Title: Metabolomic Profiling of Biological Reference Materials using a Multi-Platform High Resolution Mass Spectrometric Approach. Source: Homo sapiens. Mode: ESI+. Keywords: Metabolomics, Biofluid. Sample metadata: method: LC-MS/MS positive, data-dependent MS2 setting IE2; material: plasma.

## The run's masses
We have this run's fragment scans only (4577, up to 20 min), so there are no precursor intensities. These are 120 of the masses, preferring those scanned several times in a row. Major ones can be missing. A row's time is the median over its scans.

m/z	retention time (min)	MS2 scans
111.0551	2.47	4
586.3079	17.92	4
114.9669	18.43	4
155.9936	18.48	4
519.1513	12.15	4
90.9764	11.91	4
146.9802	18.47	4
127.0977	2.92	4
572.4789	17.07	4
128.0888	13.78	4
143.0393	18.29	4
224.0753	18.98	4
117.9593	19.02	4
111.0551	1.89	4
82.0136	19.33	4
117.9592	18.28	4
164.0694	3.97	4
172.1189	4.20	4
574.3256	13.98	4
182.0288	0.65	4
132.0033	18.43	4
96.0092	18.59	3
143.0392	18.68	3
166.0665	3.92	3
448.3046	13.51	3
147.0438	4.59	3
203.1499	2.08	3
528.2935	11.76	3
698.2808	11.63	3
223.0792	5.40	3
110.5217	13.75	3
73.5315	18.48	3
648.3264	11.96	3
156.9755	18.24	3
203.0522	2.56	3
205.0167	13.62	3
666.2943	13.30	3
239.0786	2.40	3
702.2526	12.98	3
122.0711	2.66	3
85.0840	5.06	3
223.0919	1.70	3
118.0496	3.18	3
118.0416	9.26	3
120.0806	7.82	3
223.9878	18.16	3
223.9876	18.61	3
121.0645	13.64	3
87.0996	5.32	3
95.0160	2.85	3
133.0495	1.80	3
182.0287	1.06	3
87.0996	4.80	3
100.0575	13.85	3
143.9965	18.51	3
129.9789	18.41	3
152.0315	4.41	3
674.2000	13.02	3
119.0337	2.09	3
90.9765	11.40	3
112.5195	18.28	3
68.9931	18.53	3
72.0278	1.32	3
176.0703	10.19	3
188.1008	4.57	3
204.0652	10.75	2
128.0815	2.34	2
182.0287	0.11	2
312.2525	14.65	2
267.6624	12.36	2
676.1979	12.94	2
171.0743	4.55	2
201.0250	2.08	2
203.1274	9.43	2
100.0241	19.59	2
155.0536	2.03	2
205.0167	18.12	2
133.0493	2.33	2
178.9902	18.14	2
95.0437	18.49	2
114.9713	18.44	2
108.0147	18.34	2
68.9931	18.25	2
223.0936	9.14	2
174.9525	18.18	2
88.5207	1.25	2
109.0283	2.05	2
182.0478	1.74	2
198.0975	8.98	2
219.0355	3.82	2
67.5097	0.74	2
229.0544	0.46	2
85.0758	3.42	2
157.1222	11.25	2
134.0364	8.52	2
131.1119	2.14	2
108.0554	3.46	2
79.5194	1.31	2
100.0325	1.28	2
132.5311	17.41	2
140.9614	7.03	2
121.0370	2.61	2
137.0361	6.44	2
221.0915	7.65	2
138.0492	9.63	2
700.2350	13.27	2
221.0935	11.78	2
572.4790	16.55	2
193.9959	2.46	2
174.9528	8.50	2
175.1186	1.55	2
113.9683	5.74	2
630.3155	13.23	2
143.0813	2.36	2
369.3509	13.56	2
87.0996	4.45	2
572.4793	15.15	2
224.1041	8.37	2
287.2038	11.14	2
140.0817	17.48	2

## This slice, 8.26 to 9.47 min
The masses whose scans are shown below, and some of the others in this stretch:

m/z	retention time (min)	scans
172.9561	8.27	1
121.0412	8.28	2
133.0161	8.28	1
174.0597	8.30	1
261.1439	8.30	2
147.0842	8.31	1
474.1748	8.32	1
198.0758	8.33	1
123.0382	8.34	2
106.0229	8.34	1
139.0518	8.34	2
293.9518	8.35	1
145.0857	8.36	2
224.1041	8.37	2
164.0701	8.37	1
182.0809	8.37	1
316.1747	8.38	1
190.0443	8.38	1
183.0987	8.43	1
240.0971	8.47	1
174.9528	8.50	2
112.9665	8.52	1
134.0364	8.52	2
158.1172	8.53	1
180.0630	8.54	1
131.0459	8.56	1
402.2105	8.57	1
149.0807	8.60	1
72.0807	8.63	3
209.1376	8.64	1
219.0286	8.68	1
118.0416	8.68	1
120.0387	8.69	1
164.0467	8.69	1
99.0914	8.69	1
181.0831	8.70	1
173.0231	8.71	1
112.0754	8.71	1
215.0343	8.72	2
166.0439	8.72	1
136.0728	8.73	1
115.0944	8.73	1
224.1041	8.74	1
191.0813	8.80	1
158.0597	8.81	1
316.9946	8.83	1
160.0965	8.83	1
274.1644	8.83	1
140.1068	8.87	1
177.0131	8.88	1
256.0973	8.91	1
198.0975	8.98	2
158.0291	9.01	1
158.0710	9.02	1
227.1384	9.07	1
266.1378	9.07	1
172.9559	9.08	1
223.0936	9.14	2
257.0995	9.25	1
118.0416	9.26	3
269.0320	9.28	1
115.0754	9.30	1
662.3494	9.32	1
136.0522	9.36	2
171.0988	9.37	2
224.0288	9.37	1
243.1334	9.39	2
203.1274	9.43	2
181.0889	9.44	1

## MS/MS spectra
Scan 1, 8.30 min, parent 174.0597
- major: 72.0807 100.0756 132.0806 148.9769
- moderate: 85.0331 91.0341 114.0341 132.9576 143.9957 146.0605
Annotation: Low-mass fragments fit 100.0756 C5H10NO+, 72.0807 C4H10N+.

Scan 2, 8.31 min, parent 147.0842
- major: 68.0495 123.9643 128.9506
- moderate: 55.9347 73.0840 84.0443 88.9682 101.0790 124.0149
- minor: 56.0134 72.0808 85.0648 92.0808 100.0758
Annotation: Tentative composition C6H12NO3+. The selected precursor is its M+1 isotope peak.

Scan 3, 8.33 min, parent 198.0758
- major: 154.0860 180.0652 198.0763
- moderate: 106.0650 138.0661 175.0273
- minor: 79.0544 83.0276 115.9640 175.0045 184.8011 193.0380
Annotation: Ion formula C9H12NO4+; adduct and structure open. (p = 0.95).
Peak assignments: 79.0544 = C6H7+ | 106.0650 = C7H8N+ | 154.0860 = C8H12NO2+ | 180.0652 = C9H10NO3+ | 198.0763 = C9H12NO4+ precursor

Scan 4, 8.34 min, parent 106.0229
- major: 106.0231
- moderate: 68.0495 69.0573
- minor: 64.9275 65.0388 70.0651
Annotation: No annotation.

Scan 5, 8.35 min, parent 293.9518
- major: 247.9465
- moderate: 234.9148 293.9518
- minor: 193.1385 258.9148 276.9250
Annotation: Likely formula C9H9BrClNO3 ([M+H]+, ion C9H10BrClNO3+). (p = 0.98). Likely class: Carboxylic acids and derivatives.
Possible structures for C9H9BrClNO3 [M+H]+ (probability): 3-bromo-5-chlorotyrosine, NC(Cc1cc(Cl)c(O)c(Br)c1)C(=O)O, p=0.41 | NC(Cc1cc(Cl)c(O)cc1Br)C(=O)O (in silico), p=0.03 | other, p=0.56
Peak assignments: 234.9148 = C7H5BrClO2+ | 247.9465 = C8H8BrClNO+ | 258.9148 = C9H5BrClO2+ | 276.9250 = C9H7BrClO3+ | 293.9518 = C9H10BrClNO3+ precursor

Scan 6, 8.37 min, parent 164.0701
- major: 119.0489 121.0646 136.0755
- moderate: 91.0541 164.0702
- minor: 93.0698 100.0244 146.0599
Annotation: Ion formula C9H10NO2+; adduct and structure open. (p = 1.00).
Possible structures (probability): Tyrosine, NC(Cc1ccc(O)cc1)C(=O)O as [M+H-H2O]+, p=0.16 | O=CNC=Cc1ccc(O)cc1 as [M+H]+, p=0.04 | other, p=0.80
Peak assignments: 91.0541 = C7H7+ | 93.0698 = C7H9+ | 119.0489 = C8H7O+ | 121.0646 = C8H9O+ | 136.0755 = C8H10NO+ | 146.0599 = C9H8NO+ | 164.0702 = C9H10NO2+ precursor

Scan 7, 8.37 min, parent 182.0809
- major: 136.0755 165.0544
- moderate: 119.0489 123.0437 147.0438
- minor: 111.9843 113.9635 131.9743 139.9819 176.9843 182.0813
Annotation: Neutral formula C9H11NO3 ([M+H]+); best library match Tyrosine, SMILES NC(Cc1ccc(O)cc1)C(=O)O. Belongs to Organic acids and derivatives > Carboxylic acids and derivatives.
Peak assignments: 119.0489 = C8H7O+ | 123.0437 = C7H7O2+ | 136.0755 = C8H10NO+ | 147.0438 = C9H7O2+ | 165.0544 = C9H9O3+ | 182.0813 = C9H12NO3+ precursor

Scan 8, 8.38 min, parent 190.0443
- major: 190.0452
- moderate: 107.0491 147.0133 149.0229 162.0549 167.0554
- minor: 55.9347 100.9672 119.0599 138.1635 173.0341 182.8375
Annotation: Not annotated.

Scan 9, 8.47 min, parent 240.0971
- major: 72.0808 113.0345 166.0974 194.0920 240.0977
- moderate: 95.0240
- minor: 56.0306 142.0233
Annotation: Likely formula C10H13N3O4 ([M+H]+, ion C10H14N3O4+). (p = 0.73). Likely class: Carboxylic acids and derivatives.
Possible structures for C10H13N3O4 [M+H]+ (probability): CC(C)C(NC(=O)C(=O)c1cnc[nH]1)C(=O)O (in silico), p=0.12 | other, p=0.88
Peak assignments: 72.0808 = C4H10N+ | 95.0240 = C4H3N2O+ | 113.0345 = C4H5N2O2+ | 166.0974 = C8H12N3O+ | 194.0920 = C9H12N3O2+ | 240.0977 = C10H14N3O4+ precursor

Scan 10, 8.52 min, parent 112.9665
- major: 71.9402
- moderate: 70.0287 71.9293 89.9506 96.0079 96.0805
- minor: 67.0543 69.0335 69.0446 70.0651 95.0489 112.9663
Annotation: No annotation.

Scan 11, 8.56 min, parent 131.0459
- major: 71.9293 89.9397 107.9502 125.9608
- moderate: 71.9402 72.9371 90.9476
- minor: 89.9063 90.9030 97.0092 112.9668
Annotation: Likely inorganic or metal-containing ion. (p = 0.80)

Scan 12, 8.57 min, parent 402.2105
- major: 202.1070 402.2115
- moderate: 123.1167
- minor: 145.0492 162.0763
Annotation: Likely formula C19H31NO8 ([M+H]+, ion C19H32NO8+). (p = 0.97). Likely class: Carboxylic acids and derivatives.
Possible structures for C19H31NO8 [M+H]+ (probability): CC1(C)CC(OC(=O)CCC(=O)O)CC(C)(C)N1CCOC(=O)CCC(=O)O (in silico), p=0.22 | other, p=0.78
Peak assignments: 123.1167 = C9H15+ | 145.0492 = C6H9O4+ | 162.0763 = C6H12NO4+ | 202.1070 = C9H16NO4+ | 402.2115 = C19H32NO8+ precursor

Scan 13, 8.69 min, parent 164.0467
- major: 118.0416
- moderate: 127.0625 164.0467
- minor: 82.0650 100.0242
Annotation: Likely formula C6H10ClNO2 ([M+H]+, ion C6H11ClNO2+). (p = 0.86). Likely class: Carboxylic acids and derivatives.
Possible structures for C6H10ClNO2 [M+H]+ (probability): 1-chloropiperidine-2-carboxylic acid, O=C(O)C1CCCCN1Cl, p=0.36 | 1-(chloroamino)cyclopentane-1-carboxylic acid, O=C(O)C1(NCl)CCCC1, p=0.25 | other, p=0.39
Peak assignments: 82.0650 = C5H8N+ | 118.0416 = C5H9ClN+ | 164.0467 = C6H11ClNO2+ precursor

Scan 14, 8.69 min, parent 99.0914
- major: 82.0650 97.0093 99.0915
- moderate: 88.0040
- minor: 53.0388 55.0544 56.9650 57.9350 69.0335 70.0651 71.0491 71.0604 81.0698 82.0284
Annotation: Likely formula C5H10N2 ([M+H]+, ion C5H11N2+).

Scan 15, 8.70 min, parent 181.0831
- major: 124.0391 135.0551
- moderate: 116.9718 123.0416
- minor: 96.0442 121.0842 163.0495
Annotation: Low-mass fragments fit 124.0391 C6H6NO2+.

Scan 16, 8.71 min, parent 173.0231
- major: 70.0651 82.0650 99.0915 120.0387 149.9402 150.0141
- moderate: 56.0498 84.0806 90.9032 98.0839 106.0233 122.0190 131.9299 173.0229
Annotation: Low-mass fragments fit 56.0498 C3H6N+.

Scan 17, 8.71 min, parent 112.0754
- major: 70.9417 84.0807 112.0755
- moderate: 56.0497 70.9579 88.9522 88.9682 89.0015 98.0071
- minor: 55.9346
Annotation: Ion formula C6H10NO+; adduct and structure open. (p = 1.00).
Possible structures for C6H11NO2 [M+H-H2O]+ (probability): Pipecolic acid, O=C(O)C1CCCCN1, p=0.13 | 4-iminohexanoic acid, CCC(=N)CCC(=O)O, p=0.04 | other, p=0.83
Peak assignments: 56.0497 = C3H6N+ | 84.0807 = C5H10N+ | 112.0755 = C6H10NO+ precursor

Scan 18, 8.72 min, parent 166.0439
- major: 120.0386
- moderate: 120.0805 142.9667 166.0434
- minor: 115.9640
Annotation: Tentative composition C6H11ClNO2+. The selected precursor is its M+2 isotope peak.

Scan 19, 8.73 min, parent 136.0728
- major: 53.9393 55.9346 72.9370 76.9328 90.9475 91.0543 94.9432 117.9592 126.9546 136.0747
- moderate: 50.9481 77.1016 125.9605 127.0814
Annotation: Likely inorganic or metal-containing ion. (p = 0.80)

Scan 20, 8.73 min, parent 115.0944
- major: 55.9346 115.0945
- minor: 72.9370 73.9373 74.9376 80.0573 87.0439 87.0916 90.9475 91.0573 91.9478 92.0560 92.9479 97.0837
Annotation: Tentative composition C6H12NO+. The selected precursor is its M+1 isotope peak.

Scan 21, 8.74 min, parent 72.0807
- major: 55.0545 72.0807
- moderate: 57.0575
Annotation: Likely formula C4H9N ([M+H]+, ion C4H10N+). (p = 0.92).
Possible structures (probability): Pyrrolidine, C1CCNC1 as [M+H]+, p=0.38 | 1-amino-2-methylpropan-2-ol, CC(C)(O)CN as [M+H-H2O]+, p=0.05 | other, p=0.57
Peak assignments: 55.0545 = C4H7+ | 72.0807 = C4H10N+ precursor

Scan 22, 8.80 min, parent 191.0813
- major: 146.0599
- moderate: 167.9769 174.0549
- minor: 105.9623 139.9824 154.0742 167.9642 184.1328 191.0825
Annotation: Ion formula C10H11N2O2+; adduct and structure open. (p = 1.00).
Possible structures for C10H10N2O2 [M+H]+ (probability): 2-(2-hydroxy-3H-indol-3-yl)acetamide, NC(=O)CC1C(O)=Nc2ccccc21, p=0.18 | 2-hydroxy-3,4-dihydroquinoline-4-carboxamide, NC(=O)C1CC(O)=Nc2ccccc21, p=0.05 | other, p=0.77
Peak assignments: 146.0599 = C9H8NO+ | 174.0549 = C10H8NO2+ | 191.0825 = C10H11N2O2+ precursor

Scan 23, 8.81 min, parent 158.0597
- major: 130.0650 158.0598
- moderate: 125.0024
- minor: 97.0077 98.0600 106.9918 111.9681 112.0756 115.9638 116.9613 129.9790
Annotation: Ion formula C10H8NO+; adduct and structure open.

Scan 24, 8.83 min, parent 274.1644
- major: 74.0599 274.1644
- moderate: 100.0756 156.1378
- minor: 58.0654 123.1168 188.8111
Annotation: Likely formula C13H23NO5 ([M+H]+, ion C13H24NO5+). (p = 0.99). Likely class: Piperidines.
Possible structures for C13H23NO5 [M+H]+ (probability): CC1(C)CC(OC(=O)CCC(=O)O)CC(C)(C)N1O, p=0.42 | CC(C(=O)O)C(=O)OC1CC(C)(C)N(O)C(C)(C)C1, p=0.17 | CC1(C)CCC(OC(=O)CCC(=O)O)C(C)(C)N1O, p=0.06 | 1-O-ethyl 2-O-(1-hydroxy-2,2,6,6-tetramethylpiperidin-4-yl), CCOC(=O)C(=O)OC1CC(C)(C)N(O)C(C)(C)C1, p=0.05 | CC1(C)C(O)CCN(OC(=O)CCC(=O)O)C1(C)C, p=0.05 | other, p=0.25
Peak assignments: 58.0654 = C3H8N+ | 74.0599 = C3H8NO+ | 100.0756 = C5H10NO+ | 123.1168 = C9H15+ | 156.1378 = C9H18NO+ | 274.1644 = C13H24NO5+ precursor

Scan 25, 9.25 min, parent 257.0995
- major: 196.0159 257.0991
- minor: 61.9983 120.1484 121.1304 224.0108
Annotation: Tentative composition C10H18NaO6+. Another ion of the same compound would help confirm this.

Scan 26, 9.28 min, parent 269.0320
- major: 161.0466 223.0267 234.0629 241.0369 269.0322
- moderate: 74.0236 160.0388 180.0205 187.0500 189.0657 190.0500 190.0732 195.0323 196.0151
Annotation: Ion formula C11H10ClN2O4+; adduct and structure open. (p = 0.99).
Peak assignments: 74.0236 = C2H4NO2+ | 160.0388 = C9H6NO2+ | 180.0205 = C9H7ClNO+ | 187.0500 = C10H7N2O2+ | 189.0657 = C10H9N2O2+ | 190.0500 = C10H8NO3+ | 190.0732 = C10H10N2O2+• | 195.0323 = C9H8ClN2O+ | 196.0151 = C9H7ClNO2+ | 223.0267 = C10H8ClN2O2+ | 234.0629 = C11H10N2O4+• | 241.0369 = C10H10ClN2O3+ | 269.0322 = C11H10ClN2O4+ precursor

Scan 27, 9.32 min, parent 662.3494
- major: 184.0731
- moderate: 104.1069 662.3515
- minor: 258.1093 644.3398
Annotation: Candidate ion formulas, none certain: C28H57NO14P+, score 0.72; C35H52NO11+, score 0.13. The first would be C28H56NO14P as [M+H]+. Under C28H57NO14P+: assigned product ions: 644.3398 C28H55NO13P+, 258.1093 C8H21NO6P+, 184.0731 C5H15NO4P+, 104.1069 C5H14NO+.

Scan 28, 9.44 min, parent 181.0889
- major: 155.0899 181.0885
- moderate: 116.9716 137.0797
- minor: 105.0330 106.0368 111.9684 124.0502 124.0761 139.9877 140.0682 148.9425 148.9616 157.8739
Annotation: Not annotated.

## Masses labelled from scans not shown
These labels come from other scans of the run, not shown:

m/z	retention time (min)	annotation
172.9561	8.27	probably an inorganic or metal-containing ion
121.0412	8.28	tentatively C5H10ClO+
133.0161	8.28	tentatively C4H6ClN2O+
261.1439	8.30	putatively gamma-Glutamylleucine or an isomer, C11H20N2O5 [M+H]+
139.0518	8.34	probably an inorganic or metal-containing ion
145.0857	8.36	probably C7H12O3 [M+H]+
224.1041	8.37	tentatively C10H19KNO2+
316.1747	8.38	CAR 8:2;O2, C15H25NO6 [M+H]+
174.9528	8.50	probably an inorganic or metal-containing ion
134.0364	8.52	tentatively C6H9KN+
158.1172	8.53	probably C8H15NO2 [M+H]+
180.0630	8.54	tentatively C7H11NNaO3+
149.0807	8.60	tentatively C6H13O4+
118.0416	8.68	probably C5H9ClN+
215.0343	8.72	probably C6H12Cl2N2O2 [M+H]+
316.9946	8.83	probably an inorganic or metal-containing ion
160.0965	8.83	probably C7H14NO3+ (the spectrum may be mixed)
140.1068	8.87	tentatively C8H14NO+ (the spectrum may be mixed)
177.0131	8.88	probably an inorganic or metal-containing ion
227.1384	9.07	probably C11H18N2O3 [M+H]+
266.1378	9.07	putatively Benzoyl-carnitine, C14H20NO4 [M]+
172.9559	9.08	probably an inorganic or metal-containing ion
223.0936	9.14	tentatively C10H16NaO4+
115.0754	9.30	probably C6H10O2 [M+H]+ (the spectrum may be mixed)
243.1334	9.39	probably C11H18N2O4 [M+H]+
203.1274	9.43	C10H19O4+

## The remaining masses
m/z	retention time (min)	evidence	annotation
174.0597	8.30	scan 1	unknown
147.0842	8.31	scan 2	perhaps an isotope peak of C6H12NO3+
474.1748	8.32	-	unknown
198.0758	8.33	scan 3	C9H12NO4+
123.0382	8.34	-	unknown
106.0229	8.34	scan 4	unknown
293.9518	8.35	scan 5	probably C9H9BrClNO3 [M+H]+
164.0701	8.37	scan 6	C9H10NO2+
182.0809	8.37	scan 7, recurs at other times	putatively Tyrosine, C9H11NO3 [M+H]+ (perhaps background, or a peak's tail)
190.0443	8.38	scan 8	unknown
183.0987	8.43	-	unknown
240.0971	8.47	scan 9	probably C10H13N3O4 [M+H]+
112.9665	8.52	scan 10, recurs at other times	unknown (perhaps background, or a peak's tail)
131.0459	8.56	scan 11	probably an inorganic or metal-containing ion
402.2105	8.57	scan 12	probably C19H31NO8 [M+H]+
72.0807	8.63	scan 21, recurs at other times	probably C4H9N [M+H]+ (perhaps background, or a peak's tail)
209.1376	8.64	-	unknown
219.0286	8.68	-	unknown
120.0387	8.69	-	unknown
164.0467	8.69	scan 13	probably C6H10ClNO2 [M+H]+
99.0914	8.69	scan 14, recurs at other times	probably C5H10N2 [M+H]+ (perhaps background, or a peak's tail)
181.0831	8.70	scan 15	unknown
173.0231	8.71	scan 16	unknown
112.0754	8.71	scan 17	C6H10NO+
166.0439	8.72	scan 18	perhaps an isotope peak of C6H11ClNO2+
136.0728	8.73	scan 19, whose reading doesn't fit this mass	unknown
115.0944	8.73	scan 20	perhaps an isotope peak of C6H12NO+
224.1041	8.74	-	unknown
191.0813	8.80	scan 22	C10H11N2O2+
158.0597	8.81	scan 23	probably C10H8NO+
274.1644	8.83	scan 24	probably C13H23NO5 [M+H]+
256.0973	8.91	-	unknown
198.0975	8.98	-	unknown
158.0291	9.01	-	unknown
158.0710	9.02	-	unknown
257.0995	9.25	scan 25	tentatively C10H18NaO6+
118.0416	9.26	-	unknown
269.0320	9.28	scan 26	C11H10ClN2O4+
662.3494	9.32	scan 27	unknown
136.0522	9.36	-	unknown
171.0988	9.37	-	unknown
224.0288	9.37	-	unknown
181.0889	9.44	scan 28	unknown